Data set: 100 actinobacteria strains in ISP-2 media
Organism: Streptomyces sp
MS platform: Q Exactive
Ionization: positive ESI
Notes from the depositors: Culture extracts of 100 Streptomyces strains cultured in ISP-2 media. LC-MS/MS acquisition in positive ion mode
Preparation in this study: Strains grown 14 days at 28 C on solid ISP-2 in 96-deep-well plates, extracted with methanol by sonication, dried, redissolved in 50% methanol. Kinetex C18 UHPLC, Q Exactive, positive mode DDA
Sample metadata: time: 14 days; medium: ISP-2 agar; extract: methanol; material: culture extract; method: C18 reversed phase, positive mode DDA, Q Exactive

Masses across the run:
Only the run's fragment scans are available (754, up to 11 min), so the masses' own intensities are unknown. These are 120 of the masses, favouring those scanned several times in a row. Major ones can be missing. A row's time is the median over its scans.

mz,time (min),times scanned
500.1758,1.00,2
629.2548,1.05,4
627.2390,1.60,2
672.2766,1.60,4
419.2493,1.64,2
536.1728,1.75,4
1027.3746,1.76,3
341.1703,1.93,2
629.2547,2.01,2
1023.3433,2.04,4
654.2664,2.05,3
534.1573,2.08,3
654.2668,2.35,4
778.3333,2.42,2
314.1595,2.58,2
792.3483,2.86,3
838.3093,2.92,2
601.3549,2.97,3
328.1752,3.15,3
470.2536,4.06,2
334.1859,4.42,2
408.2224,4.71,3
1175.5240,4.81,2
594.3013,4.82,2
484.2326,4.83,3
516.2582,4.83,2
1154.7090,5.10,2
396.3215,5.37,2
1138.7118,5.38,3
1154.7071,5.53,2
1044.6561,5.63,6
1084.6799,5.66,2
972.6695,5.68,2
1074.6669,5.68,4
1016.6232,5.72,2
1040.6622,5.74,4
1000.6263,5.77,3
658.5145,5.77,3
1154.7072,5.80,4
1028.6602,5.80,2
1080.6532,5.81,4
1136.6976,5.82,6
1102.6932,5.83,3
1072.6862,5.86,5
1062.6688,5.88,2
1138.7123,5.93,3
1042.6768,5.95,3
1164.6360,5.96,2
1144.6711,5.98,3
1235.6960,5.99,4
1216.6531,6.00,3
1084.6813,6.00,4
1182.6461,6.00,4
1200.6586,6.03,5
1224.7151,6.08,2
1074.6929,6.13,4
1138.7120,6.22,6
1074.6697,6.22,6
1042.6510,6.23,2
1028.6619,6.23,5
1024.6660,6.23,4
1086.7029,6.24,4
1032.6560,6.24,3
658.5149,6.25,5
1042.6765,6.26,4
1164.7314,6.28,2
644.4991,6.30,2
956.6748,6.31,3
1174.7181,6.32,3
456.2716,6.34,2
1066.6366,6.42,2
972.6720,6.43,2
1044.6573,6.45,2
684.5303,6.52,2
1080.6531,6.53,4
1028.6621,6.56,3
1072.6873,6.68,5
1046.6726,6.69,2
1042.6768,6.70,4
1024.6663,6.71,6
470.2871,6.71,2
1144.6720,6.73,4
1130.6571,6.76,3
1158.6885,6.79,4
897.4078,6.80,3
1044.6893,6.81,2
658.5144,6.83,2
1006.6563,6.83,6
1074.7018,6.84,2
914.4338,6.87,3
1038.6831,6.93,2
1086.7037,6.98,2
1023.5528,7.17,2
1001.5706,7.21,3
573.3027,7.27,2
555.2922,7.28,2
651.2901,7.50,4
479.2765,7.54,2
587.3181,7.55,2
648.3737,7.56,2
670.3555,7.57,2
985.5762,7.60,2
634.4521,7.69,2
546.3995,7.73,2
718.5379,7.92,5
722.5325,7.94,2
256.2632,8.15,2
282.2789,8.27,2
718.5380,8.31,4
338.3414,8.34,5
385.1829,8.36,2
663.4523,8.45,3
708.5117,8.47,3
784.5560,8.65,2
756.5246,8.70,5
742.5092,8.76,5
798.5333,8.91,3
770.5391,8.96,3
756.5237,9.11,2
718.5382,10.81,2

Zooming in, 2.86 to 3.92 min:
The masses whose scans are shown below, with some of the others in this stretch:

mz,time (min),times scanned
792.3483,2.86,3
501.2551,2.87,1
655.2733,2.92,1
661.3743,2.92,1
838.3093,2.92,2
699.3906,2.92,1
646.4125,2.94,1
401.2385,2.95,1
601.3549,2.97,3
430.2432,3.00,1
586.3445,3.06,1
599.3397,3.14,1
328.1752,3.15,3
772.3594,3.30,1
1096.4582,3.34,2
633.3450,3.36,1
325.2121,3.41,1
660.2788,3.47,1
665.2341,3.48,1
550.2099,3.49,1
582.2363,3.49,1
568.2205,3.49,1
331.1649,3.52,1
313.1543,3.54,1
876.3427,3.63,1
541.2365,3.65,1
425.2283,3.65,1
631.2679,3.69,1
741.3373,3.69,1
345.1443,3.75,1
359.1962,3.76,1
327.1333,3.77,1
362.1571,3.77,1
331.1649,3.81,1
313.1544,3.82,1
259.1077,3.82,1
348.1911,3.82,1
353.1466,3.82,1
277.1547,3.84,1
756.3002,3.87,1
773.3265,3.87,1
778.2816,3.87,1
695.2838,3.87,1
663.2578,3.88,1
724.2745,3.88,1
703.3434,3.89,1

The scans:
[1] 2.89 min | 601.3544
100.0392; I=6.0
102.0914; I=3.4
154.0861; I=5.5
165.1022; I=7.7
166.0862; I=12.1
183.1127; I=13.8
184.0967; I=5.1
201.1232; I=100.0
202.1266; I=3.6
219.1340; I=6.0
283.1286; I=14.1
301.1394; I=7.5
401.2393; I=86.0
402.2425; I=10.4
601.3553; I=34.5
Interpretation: Peaks explained: 401.2393 C18H33N4O6+, 201.1232 C9H17N2O3+, 183.1127 C9H15N2O2+, 166.0862 C9H12NO2+. C27H48N6O9, seen as [M+H]+. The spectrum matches deferrioxamine E, C1CCCNC(=O)CCC(=O)N(O)CCCCCNC(=O)CCC(=O)N(O)CCCCCNC(=O)CCC(=O)N(O)C1 (MSI level 2). Class: Phenylpropanoids and polyketides > Macrolactams.

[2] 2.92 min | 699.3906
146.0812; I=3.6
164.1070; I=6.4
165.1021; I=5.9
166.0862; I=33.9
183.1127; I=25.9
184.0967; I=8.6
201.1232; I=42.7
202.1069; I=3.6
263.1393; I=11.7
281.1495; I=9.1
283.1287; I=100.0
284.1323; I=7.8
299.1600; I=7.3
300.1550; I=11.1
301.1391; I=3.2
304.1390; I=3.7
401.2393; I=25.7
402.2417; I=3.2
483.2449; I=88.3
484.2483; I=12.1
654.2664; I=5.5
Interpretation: Fragment formulas: 483.2449 C22H35N4O8+, 201.1232 C9H17N2O3+, 166.0862 C9H12NO2+. Best ion formula, uncertain: C32H55N6O11+.

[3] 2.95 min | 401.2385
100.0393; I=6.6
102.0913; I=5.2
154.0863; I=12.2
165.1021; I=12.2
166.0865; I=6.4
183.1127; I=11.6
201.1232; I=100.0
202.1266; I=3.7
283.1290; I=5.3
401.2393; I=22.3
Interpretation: Assigned product ions: 201.1232 C9H17N2O3+, 183.1127 C9H15N2O2+, 165.1021 C9H13N2O+, 154.0863 C8H12NO2+. Formula C18H32N4O6, ion [M+H]+. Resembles Bisucaberin (O=C1CCC(=O)N(O)CCCCCNC(=O)CCC(=O)N(O)CCCCCN1) but not peak for peak; possibly an isomer. Compound class: Macrolactams.

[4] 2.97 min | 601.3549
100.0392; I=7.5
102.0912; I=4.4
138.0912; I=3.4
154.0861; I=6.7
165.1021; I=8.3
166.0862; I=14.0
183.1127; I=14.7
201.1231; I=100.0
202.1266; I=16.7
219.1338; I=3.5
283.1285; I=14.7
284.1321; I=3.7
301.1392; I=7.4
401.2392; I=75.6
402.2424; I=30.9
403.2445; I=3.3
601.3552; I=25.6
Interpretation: Assigned product ions: 401.2392 C18H33N4O6+, 201.1231 C9H17N2O3+. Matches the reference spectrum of deferrioxamine E. Formula C27H48N6O9, ion [M+H]+, structure O=C1CCC(=O)N(O)CCCCCNC(=O)CCC(=O)N(O)CCCCCNC(=O)CCC(=O)N(O)CCCCCN1. (Phenylpropanoids and polyketides > Macrolactams)

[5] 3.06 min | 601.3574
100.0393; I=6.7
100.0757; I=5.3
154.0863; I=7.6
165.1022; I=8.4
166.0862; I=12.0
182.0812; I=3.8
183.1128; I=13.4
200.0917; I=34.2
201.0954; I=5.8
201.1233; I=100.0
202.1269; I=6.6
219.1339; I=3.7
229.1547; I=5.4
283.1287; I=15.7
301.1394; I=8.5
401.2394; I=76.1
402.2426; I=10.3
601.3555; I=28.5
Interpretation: Assigned ions: 401.2394 C18H33N4O6+, 201.1233 C9H17N2O3+, 183.1128 C9H15N2O2+, 166.0862 C9H12NO2+, 165.1022 C9H13N2O+, 154.0863 C8H12NO2+. Level 2: deferrioxamine E | C27H48N6O9 | [M+H]+ | O=C1CCC(=O)N(O)CCCCCNC(=O)CCC(=O)N(O)CCCCCNC(=O)CCC(=O)N(O)CCCCCN1. Belongs to Phenylpropanoids and polyketides > Macrolactams.

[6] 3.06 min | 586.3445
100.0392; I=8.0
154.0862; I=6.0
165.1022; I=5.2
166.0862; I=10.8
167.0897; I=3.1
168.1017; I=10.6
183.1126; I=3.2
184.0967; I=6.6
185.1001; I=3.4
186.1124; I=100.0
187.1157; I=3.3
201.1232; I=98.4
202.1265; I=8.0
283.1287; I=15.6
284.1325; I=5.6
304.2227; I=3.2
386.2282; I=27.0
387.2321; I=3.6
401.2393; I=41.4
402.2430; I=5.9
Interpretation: Assigned product ions: 201.1232 C9H17N2O3+, 186.1124 C9H16NO3+. Likely formula C27H47N5O9 ([M+H]+, ion C27H48N5O9+). Class: Macrolactams.
Chance of each structure for C27H47N5O9 [M+H]+: O=C1CCC(=O)OCCCCCNC(=O)CCC(=O)N(O)CCCCCNC(=O)CCC(=O)N(O)CCCCCN1 (in silico) (0.13); O=C1CCCCCCN(O)C(=O)CCC(=O)NCCCCCN(O)C(=O)CCC(=O)NCCCCCN(O)C(=O)C1 (in silico) (0.03); something else (0.84)

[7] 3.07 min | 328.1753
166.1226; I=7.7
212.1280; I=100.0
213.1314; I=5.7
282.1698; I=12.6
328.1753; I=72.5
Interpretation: Fragment formulas: 282.1698 C15H24NO4+, 212.1280 C11H18NO3+. Likely formula C16H25NO6 ([M+H]+, ion C16H26NO6+).

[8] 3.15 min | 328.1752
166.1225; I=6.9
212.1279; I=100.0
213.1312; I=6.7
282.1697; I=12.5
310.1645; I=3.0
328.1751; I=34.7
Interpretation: Peaks explained: 282.1697 C15H24NO4+, 212.1279 C11H18NO3+, 166.1225 C10H16NO+. Likely formula C16H25NO6 ([M+H]+, ion C16H26NO6+).

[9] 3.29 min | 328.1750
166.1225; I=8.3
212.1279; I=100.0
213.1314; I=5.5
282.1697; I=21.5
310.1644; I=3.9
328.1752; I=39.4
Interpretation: Likely formula C16H25NO6 ([M+H]+, ion C16H26NO6+).

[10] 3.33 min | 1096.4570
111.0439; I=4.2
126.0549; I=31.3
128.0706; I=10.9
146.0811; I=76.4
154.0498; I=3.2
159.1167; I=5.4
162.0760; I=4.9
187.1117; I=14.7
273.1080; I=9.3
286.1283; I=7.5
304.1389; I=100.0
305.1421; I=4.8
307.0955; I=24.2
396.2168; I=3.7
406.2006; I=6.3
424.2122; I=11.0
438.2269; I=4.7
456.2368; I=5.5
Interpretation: By mass alone: 159.1167 C12H15+, 146.0811 C6H12NO3+.

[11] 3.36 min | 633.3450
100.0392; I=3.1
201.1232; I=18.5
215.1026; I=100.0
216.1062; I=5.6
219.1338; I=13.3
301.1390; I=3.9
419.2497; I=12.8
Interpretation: Assigned ions: 219.1338 C9H19N2O4+, 215.1026 C9H15N2O4+, 201.1232 C9H17N2O3+. Likely formula C27H48N6O11 ([M+H]+, ion C27H49N6O11+). Class: Fatty Acyls.
Chance of each structure for C27H48N6O11 [M+H]+: O=C(O)CCC(=O)NCCCCCN(O)C(=O)CCC(=O)NCCCCCN(O)C(=O)CCC(=O)NCCCCC[N+](=O)[O-] (in silico) (0.14); CC(=O)N(O)CCCNC(=O)CCC(=O)N(O)CCCCCNC(=O)CCC(=O)N(O)CCCCCNC(=O)CCC(=O)O (in silico) (0.03); something else (0.83)

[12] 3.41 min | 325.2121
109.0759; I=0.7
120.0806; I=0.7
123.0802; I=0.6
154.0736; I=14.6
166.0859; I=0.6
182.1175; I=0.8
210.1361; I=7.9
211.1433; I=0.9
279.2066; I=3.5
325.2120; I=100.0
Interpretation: Composition C17H29N2O4+; not identified further. Class: Carboxylic acids and derivatives.

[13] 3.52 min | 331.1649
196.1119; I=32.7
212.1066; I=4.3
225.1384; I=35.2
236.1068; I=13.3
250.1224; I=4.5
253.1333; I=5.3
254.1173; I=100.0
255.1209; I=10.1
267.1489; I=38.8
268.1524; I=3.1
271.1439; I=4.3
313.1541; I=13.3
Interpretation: Fragments: 267.1489 C17H19N2O+, 254.1173 C16H16NO2+, 225.1384 C15H17N2+. Likely formula C18H22N2O4 ([M+H]+, ion C18H23N2O4+).

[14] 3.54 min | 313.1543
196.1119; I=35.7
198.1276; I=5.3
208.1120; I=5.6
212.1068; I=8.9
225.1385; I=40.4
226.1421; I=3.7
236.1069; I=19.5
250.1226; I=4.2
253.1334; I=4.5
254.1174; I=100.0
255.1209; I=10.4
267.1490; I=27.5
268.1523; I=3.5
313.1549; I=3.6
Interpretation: Appears at about the same time as scan 13, and the two masses fit one molecule, C18H22N2O4, as [M+H]+ there and [M+H-H2O]+ here. So this ion is probably C18H21N2O3+.
Chance of each structure for C18H20N2O3 [M+H]+: C=C(C)C=Cc1cccc2c(CC(NC(C)=O)C(=O)O)c[nH]c12 (in silico) (0.16); something else (0.84)

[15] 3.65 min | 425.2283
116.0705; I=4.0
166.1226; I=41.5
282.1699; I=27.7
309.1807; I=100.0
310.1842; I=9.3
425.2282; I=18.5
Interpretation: Best ion formula, uncertain: C21H33N2O7+. This ion alone may not settle the call.

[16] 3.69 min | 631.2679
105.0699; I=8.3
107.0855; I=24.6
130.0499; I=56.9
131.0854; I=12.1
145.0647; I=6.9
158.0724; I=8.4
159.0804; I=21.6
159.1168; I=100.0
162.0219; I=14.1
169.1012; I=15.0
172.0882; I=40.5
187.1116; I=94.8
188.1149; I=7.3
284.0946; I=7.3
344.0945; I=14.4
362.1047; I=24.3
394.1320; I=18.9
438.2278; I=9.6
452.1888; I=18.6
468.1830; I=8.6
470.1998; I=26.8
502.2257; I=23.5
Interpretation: Losses from the precursor: C5H7NO3 to 502.2257. By mass alone: 169.1012 C13H13+, 159.1168 C12H15+, 131.0854 C10H11+, 130.0499 C5H8NO3+, 107.0855 C8H11+. Formula candidates: C32H43N2O9S+ 0.10.

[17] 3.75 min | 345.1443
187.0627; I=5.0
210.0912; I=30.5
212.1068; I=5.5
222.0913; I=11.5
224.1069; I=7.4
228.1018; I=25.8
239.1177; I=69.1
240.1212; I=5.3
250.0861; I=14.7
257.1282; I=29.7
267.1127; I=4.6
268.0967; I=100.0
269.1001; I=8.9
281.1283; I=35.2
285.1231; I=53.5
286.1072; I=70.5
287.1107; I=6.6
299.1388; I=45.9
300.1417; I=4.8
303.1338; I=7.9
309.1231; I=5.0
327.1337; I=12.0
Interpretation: Assigned product ions: 286.1072 C16H16NO4+, 268.0967 C16H14NO3+, 239.1177 C15H15N2O+. Likely formula C18H20N2O5 ([M+H]+, ion C18H21N2O5+). Class: Carboxylic acids and derivatives.

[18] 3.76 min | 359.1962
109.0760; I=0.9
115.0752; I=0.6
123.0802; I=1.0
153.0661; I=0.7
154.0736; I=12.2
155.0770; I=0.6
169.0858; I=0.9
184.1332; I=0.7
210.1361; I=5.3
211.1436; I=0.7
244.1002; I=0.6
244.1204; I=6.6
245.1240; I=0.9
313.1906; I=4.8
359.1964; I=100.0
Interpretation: Fragment formulas: 313.1906 C19H25N2O2+, 123.0802 C8H11O+, 109.0760 C6H9N2+. Likely formula C20H26N2O4 ([M+H]+, ion C20H27N2O4+). Class: Carboxylic acids and derivatives.

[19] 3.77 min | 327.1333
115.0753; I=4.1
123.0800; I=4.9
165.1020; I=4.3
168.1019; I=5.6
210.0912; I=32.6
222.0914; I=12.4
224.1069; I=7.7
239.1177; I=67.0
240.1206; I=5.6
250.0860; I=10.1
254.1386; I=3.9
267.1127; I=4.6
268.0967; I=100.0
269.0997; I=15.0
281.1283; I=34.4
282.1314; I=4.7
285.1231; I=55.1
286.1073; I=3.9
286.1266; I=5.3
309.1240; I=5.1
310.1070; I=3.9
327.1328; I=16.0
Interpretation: Comes out with scan 17, and the two masses fit one molecule, C18H20N2O5, as [M+H]+ there and [M+H-H2O]+ here. So this ion is probably C18H19N2O4+.

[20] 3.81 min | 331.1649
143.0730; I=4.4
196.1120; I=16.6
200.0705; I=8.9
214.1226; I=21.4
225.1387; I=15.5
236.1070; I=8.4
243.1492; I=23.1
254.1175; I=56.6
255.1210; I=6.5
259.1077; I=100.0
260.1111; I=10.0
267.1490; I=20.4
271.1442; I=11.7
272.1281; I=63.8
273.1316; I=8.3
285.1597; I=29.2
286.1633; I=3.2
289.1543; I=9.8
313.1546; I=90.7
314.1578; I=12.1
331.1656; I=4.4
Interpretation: Fragment formulas: 313.1546 C18H21N2O3+, 272.1281 C16H18NO3+, 259.1077 C14H15N2O3+, 254.1175 C16H16NO2+. Likely formula C18H22N2O4 ([M+H]+, ion C18H23N2O4+).

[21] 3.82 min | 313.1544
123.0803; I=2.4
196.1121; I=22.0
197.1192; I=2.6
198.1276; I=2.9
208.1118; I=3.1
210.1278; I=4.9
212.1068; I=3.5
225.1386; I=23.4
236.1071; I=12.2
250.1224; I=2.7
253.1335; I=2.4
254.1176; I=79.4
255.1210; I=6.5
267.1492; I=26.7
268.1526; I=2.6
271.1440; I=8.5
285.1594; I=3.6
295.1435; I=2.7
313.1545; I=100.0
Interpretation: Appears at about the same time as scan 20, and the two masses fit one molecule, C18H22N2O4, as [M+H]+ there and [M+H-H2O]+ here. The ion is then C18H21N2O3+.

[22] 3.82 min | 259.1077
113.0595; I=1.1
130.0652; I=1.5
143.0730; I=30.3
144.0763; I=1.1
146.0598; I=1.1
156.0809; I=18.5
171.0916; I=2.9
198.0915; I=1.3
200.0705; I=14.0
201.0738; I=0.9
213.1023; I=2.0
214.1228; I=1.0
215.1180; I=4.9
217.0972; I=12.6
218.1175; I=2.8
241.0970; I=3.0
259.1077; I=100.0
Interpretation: Peaks explained: 241.0970 C14H13N2O2+, 217.0972 C12H13N2O2+, 215.1180 C13H15N2O+, 200.0705 C12H10NO2+, 171.0916 C11H11N2+, 156.0809 C11H10N+. Composition C14H15N2O3+; not identified further. Class: Carboxylic acids and derivatives.

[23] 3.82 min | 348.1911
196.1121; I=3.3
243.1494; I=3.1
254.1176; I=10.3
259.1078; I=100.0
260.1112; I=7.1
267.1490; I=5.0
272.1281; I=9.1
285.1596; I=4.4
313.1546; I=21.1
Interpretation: Elutes with scan 20, and together they fit one molecule, C18H22N2O4, as [M+H]+ there and [M+NH4]+ here. So this ion is probably C18H26N3O4+.

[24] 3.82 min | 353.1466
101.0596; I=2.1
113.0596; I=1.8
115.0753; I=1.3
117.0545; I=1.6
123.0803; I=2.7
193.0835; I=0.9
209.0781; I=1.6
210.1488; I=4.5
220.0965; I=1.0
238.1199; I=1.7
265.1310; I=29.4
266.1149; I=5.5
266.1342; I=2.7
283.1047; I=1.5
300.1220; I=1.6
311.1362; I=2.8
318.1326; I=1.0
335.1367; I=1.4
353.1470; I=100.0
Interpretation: Comes out with scan 20, and together they fit one molecule, C18H22N2O4, as [M+H]+ there and [M+Na]+ here. So this ion is probably C18H22N2NaO4+.

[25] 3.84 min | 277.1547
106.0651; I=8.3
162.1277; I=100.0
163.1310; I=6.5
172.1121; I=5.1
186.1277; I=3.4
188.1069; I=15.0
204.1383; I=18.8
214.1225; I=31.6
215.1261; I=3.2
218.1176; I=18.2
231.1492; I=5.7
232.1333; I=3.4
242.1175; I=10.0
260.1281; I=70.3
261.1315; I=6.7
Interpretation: Assigned ions: 260.1281 C15H18NO3+, 214.1225 C14H16NO+, 204.1383 C13H18NO+, 162.1277 C11H16N+. Likely formula C15H20N2O3 ([M+H]+, ion C15H21N2O3+).

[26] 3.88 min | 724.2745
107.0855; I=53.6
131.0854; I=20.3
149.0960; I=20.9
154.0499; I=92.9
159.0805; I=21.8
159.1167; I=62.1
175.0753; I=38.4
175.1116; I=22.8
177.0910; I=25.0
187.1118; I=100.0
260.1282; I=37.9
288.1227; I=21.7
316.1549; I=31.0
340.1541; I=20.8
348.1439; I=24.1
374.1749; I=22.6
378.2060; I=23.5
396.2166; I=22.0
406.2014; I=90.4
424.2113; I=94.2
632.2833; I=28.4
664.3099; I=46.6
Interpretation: By mass alone: 159.1167 C12H15+, 154.0499 C7H8NO3+, 131.0854 C10H11+, 107.0855 C8H11+. Formula candidates: C41H42NO11+ 0.48.

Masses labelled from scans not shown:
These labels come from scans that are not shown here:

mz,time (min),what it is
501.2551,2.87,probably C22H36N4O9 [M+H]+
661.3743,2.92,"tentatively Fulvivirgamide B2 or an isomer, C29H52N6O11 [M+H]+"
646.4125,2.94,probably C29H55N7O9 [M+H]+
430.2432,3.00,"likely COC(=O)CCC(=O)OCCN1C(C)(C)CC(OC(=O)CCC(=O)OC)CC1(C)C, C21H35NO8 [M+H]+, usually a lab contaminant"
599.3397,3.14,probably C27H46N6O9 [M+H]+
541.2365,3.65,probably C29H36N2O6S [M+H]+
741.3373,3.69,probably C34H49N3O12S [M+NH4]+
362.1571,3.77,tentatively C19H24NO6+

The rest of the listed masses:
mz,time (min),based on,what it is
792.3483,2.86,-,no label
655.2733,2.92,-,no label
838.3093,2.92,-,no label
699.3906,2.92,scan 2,tentatively C32H55N6O11+
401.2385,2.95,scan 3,"tentatively Bisucaberin or an isomer, C18H32N4O6 [M+H]+"
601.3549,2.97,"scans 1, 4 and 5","putatively deferrioxamine E, C27H48N6O9 [M+H]+"
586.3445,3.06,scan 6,probably C27H47N5O9 [M+H]+
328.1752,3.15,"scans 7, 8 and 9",probably C16H25NO6 [M+H]+
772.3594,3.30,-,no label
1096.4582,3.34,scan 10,no label
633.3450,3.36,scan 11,probably C27H48N6O11 [M+H]+
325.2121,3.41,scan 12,C17H29N2O4+
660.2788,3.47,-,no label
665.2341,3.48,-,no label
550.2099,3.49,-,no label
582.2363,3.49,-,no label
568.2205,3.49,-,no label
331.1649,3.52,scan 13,probably C18H22N2O4 [M+H]+
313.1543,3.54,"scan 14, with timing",probably [M+H-H2O]+ of the molecule that gives 331.1649 (C18H22N2O4)
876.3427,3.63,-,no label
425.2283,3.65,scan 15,tentatively C21H33N2O7+
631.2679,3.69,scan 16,no label
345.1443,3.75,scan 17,probably C18H20N2O5 [M+H]+
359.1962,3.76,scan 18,probably C20H26N2O4 [M+H]+
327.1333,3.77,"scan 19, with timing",probably [M+H-H2O]+ of the molecule that gives 345.1443 (C18H20N2O5)
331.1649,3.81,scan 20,probably C18H22N2O4 [M+H]+
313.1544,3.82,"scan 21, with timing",probably [M+H-H2O]+ of the molecule that gives 331.1649 (C18H22N2O4)
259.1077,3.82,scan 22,C14H15N2O3+
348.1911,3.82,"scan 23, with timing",probably [M+NH4]+ of the molecule that gives 331.1649 (C18H22N2O4)
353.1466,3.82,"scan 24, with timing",probably [M+Na]+ of the molecule that gives 331.1649 (C18H22N2O4)
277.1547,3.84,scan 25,probably C15H20N2O3 [M+H]+
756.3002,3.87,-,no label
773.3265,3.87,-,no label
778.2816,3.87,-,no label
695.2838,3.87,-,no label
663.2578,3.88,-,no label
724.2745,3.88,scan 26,no label
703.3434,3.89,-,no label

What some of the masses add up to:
- At 3.52 min, 2 masses probably come from one molecule, C18H22N2O4: 331.1649 [M+H]+ and 313.1543 [M+H-H2O]+.
- At 3.75 min, 2 masses probably come from one molecule, C18H20N2O5: 345.1443 [M+H]+ and 327.1333 [M+H-H2O]+.
- At 3.81 min, 4 masses probably come from one molecule, C18H22N2O4: 331.1649 [M+H]+, 353.1466 [M+Na]+, 348.1911 [M+NH4]+ and 313.1544 [M+H-H2O]+.